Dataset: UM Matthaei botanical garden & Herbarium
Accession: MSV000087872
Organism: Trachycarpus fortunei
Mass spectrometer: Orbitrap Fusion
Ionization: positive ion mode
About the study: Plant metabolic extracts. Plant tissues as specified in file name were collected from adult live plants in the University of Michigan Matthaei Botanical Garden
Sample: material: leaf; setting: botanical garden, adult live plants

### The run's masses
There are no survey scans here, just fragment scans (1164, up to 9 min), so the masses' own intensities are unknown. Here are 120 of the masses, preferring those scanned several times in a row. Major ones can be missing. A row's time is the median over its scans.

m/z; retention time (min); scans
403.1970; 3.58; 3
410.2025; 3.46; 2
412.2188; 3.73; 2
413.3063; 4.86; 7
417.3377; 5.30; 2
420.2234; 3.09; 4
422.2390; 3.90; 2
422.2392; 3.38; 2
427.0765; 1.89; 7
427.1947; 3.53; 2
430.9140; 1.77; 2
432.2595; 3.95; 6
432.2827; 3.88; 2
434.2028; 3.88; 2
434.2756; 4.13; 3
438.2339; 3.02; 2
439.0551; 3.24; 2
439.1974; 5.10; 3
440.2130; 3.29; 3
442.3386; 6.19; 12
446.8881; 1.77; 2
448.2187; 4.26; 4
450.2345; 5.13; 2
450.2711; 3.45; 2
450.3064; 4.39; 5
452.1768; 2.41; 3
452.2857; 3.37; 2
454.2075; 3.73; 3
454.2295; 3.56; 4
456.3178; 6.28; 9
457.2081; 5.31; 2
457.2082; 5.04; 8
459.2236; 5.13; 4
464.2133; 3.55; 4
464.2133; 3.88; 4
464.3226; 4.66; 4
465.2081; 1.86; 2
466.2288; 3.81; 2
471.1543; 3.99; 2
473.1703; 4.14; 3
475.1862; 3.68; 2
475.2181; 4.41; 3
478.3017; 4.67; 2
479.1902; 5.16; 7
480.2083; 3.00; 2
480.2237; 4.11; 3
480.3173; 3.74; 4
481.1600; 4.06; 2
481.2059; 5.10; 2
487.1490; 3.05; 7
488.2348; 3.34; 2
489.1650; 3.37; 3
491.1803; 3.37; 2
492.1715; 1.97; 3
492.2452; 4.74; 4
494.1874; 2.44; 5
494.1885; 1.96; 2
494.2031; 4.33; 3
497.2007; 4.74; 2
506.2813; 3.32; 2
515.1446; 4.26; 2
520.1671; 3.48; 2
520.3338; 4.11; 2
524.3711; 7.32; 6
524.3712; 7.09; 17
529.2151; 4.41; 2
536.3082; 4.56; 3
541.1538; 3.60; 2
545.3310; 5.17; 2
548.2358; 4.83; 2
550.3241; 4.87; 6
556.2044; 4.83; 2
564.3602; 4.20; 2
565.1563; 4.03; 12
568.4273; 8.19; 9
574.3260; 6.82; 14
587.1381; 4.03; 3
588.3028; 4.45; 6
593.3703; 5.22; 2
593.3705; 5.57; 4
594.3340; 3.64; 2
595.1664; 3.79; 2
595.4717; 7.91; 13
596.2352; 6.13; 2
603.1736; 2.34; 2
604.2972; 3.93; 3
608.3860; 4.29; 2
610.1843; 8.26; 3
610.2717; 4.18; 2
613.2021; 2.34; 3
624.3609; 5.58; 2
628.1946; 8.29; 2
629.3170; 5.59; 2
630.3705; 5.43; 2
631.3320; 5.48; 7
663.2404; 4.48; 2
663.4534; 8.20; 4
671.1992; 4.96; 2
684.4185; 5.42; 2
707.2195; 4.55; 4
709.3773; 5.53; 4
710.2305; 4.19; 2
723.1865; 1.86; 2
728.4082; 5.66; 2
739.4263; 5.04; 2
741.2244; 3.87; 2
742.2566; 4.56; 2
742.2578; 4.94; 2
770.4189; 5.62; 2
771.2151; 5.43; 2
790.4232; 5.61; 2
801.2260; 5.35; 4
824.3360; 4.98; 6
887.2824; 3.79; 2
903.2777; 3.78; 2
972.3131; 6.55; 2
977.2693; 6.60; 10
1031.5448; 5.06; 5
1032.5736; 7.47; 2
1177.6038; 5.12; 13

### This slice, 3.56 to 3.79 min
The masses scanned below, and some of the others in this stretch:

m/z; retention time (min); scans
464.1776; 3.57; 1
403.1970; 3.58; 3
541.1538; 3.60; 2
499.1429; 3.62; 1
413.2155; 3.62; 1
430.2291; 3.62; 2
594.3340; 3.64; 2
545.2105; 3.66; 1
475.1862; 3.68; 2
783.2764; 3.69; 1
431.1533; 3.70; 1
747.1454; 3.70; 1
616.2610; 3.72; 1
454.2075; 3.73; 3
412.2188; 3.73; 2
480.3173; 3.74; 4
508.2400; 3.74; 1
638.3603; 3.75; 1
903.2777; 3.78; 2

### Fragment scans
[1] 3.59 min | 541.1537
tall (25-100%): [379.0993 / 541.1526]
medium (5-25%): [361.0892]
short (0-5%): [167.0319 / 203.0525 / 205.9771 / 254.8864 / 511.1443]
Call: Losses from the precursor: C6H10O5 to 379.0993, C6H12O6 to 361.0892. Assigned product ions: 379.0993 C16H20NaO9+, 361.0892 C16H18NaO8+. [M+Na]+ of C22H30O14; probably Sibiricose A5, COc1cc(C=CC(=O)OC2C(O)C(CO)OC2(CO)OC2OC(CO)C(O)C(O)C2O)ccc1O or a near isomer. Class: Cinnamic acids and derivatives.
Structure candidates for C22H30O14 [M+Na]+, most likely first:
Sibiricose A5, COc1cc(C=CC(=O)OC2C(O)C(CO)OC2(CO)OC2OC(CO)C(O)C(O)C2O)ccc1O (0.08)
COc1cc(C=CC(=O)OCC2OC(CO)(OC3OC(CO)C(O)C(O)C3O)C(O)C2O)ccc1O (0.04)
other (0.88)

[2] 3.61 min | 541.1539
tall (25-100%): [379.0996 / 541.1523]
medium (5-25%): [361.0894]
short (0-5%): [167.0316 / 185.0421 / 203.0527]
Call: Losses from the precursor: C6H10O5 to 379.0996, C6H12O6 to 361.0894. Fragments: 379.0996 C16H20NaO9+, 361.0894 C16H18NaO8+, 203.0527 C6H12NaO6+, 167.0316 C6H8NaO4+. [M+Na]+ of C22H30O14; probably Sibiricose A5, COc1cc(C=CC(=O)OC2C(O)C(CO)OC2(CO)OC2OC(CO)C(O)C(O)C2O)ccc1O or a near isomer. Class: Cinnamic acids and derivatives.
Structure candidates for C22H30O14 [M+Na]+, most likely first:
Sibiricose A5, COc1cc(C=CC(=O)OC2C(O)C(CO)OC2(CO)OC2OC(CO)C(O)C(O)C2O)ccc1O (0.08)
COc1cc(C=CC(=O)OCC2OC(CO)(OC3OC(CO)C(O)C(O)C3O)C(O)C2O)ccc1O (0.04)
other (0.88)

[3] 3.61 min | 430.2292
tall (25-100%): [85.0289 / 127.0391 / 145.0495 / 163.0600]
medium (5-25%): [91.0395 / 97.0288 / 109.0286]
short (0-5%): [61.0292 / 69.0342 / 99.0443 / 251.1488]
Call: Peaks explained: 145.0495 C6H9O4+, 127.0391 C6H7O3+, 85.0289 C4H5O2+. C17H36NO11+; most likely C17H32O11 as [M+NH4]+. No structure assigned. Class: Fatty Acyls.
Structure candidates for C17H32O11 [M+NH4]+, most likely first:
CCCCCOC1OC(CO)C(OC2OC(CO)C(O)C(O)C2O)C(O)C1O (0.07)
CCCC(C)OC1OC(COC2OC(CO)C(O)C(O)C2O)C(O)C(O)C1O (0.04)
Isopentyl gentiobioside, CC(C)CCOC1OC(COC2OC(CO)C(O)C(O)C2O)C(O)C(O)C1O (0.03)
other (0.86)

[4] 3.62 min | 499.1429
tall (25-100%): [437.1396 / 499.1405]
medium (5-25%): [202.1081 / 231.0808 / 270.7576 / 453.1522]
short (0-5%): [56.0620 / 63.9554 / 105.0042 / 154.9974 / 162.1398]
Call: Best ion formula, uncertain: C20H28NaO13+. A better scan would help confirm this.

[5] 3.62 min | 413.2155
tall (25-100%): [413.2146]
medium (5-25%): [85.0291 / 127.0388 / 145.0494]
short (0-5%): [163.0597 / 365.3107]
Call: Composition C19H34NaO8+; not identified further. A better scan would help confirm this.

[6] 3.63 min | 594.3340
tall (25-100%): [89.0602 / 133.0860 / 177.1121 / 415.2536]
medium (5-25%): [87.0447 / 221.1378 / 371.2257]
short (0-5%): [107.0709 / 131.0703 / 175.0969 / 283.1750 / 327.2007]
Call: Assigned ions: 415.2536 C18H39O10+, 221.1378 C10H21O5+, 177.1121 C8H17O4+, 133.0860 C6H13O3+, 89.0602 C4H9O2+, 87.0447 C4H7O2+. C24H52NO15+; most likely C24H48O15 as [M+NH4]+. No structure assigned. Class: Organooxygen compounds.
Structure candidates for C24H48O15 [M+NH4]+, most likely first:
OCCOCCOCCOCCOCCOCCOCCOCCOCCOC1OC(CO)C(O)C(O)C1O (in silico) (0.21)
other (0.79)

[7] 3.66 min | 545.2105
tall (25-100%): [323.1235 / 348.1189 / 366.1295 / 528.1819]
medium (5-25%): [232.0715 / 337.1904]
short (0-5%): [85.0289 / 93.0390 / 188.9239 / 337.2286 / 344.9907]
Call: Best ion formula, uncertain: C27H33N2O10+. A better scan would help confirm this.

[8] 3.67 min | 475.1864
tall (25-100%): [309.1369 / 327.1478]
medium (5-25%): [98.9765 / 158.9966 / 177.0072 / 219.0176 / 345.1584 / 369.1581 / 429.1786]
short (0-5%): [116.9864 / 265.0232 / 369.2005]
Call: Formula candidates: C18H37O10P2+ 0.32. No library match.

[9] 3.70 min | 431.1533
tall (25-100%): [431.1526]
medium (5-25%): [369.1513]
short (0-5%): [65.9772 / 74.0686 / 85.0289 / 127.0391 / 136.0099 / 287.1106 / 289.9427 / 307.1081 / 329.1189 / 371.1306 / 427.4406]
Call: Peaks explained: 371.1306 C15H24NaO9+, 369.1513 C16H26NaO8+, 287.1106 C11H20NaO7+, 85.0289 C4H5O2+. C17H28NaO11+; most likely C17H28O11 as [M+Na]+. No structure assigned. Class: Saccharolipids.

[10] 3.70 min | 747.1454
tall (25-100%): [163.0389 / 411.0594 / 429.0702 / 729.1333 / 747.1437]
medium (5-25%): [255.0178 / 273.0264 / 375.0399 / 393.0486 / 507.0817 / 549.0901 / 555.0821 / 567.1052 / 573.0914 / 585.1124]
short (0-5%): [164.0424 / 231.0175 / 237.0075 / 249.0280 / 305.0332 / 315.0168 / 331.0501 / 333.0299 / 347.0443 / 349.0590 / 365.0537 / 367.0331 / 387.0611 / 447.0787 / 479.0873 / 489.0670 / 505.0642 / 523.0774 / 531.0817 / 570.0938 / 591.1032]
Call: Losses from the precursor: H2O to 729.1333. Formula candidates: C25H30F3N4O19+ 0.87; C22H39N2O22S2+ 0.10. If right, neutral C25H29F3N4O19, [M+H]+. Assuming C25H30F3N4O19+: peaks explained: 729.1333 C25H28F3N4O18+, 163.0389 C9H7O3+. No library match.

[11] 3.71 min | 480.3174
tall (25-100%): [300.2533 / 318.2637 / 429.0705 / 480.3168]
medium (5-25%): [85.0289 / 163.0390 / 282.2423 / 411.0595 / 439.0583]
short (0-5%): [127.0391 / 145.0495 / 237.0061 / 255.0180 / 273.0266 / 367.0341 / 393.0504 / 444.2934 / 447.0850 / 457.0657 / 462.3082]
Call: Losses from the precursor: C6H10O5 to 318.2637, C6H12O6 to 300.2533. Assigned ions: 318.2637 C17H36NO4+, 300.2533 C17H34NO3+. C23H46NO9+; most likely C23H45NO9 as [M+H]+. No structure assigned. Class: Fatty Acyls.

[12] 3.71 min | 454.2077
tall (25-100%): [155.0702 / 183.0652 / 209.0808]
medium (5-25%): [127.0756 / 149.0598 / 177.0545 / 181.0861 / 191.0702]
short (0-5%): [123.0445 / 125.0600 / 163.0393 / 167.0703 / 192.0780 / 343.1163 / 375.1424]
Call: Fragment formulas: 209.0808 C11H13O4+, 183.0652 C9H11O4+, 155.0702 C8H11O3+. C22H32NO9+; most likely C22H28O9 as [M+NH4]+. No structure assigned.
Structure candidates for C22H28O9 [M+NH4]+, most likely first:
COc1cc(C(O)C(CO)Oc2c(OC)cc(C=CCO)cc2OC)cc(OC)c1O (0.18)
other (0.82)

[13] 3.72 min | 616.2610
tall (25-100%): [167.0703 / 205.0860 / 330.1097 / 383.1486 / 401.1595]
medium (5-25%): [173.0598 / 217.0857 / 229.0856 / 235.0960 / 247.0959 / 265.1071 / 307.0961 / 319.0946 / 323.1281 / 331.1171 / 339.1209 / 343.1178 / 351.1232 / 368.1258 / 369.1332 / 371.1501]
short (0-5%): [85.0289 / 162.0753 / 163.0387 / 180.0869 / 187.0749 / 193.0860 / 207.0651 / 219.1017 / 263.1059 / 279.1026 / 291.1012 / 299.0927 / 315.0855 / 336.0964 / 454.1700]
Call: Fragments: 265.1071 C14H17O5+, 247.0959 C14H15O4+, 217.0857 C13H13O3+, 205.0860 C12H13O3+, 173.0598 C11H9O2+, 167.0703 C9H11O3+. C28H42NO14+; most likely C28H38O14 as [M+NH4]+. No structure assigned. Class: Lignan glycosides.

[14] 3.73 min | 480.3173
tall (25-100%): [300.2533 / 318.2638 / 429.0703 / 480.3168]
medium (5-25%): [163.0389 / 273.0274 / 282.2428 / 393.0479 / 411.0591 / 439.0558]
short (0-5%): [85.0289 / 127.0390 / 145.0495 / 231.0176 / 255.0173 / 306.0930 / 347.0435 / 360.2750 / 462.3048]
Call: Losses from the precursor: C6H10O5 to 318.2638, C6H12O6 to 300.2533. C23H46NO9+; most likely C23H45NO9 as [M+H]+. No structure assigned.

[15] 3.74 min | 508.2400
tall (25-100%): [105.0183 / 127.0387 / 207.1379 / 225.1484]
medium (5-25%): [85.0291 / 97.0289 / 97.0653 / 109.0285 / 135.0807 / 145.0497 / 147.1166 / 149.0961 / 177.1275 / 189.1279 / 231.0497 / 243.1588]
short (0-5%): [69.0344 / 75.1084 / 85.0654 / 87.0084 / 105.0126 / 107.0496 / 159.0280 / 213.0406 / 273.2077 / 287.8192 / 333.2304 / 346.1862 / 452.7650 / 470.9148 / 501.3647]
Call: Peaks explained: 225.1484 C13H21O3+, 207.1379 C13H19O2+. C22H38NO12+; most likely C22H34O12 as [M+NH4]+. No structure assigned.

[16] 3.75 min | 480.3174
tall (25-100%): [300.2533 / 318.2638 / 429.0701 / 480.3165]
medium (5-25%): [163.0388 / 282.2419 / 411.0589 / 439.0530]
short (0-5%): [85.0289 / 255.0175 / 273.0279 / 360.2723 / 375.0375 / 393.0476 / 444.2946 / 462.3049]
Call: Losses from the precursor: C6H10O5 to 318.2638, C6H12O6 to 300.2533. Assigned ions: 462.3049 C23H44NO8+, 318.2638 C17H36NO4+, 300.2533 C17H34NO3+, 282.2419 C17H32NO2+, 163.0388 C9H7O3+. C23H46NO9+; most likely C23H45NO9 as [M+H]+. No structure assigned. Class: Fatty Acyls.

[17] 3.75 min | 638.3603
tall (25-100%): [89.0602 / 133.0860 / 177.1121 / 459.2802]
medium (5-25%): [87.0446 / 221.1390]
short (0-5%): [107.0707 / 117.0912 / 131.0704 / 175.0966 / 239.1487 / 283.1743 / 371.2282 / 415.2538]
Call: Assigned product ions: 459.2802 C20H43O11+, 177.1121 C8H17O4+, 133.0860 C6H13O3+, 89.0602 C4H9O2+. C26H56NO16+; most likely C26H52O16 as [M+NH4]+. No structure assigned. Class: Organooxygen compounds.
Structure candidates for C26H52O16 [M+NH4]+, most likely first:
OCCOCCOCCOCCOCCOCCOCCOCCOCCOCCOC1OC(CO)C(O)C(O)C1O (in silico) (0.18)
OCCOCCOCCOCCOCCOCCOCCOCCOCCOCCOCC1OC(O)C(O)C(O)C1O (0.04)
other (0.78)

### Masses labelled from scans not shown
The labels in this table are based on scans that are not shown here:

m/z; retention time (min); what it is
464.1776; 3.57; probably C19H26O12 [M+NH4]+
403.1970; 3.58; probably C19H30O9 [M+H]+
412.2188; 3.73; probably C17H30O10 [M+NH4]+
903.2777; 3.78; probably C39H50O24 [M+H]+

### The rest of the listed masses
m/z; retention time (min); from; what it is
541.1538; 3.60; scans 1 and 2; likely Sibiricose A5 or an isomer, C22H30O14 [M+Na]+
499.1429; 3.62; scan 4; tentatively C20H28NaO13+
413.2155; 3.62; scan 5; probably C19H34NaO8+
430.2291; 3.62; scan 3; probably C17H32O11 [M+NH4]+
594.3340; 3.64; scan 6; probably C24H48O15 [M+NH4]+, in a PEG-type series, so probably a contaminant
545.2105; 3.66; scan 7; tentatively C27H33N2O10+
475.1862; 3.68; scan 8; unknown
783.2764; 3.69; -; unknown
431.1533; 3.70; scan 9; probably C17H28O11 [M+Na]+
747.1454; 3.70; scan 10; unknown
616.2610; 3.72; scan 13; probably C28H38O14 [M+NH4]+
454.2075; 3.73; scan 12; probably C22H28O9 [M+NH4]+
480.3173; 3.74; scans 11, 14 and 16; probably C23H45NO9 [M+H]+
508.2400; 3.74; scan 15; probably C22H34O12 [M+NH4]+
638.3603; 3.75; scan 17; probably C26H52O16 [M+NH4]+, in a PEG-type series, so probably a contaminant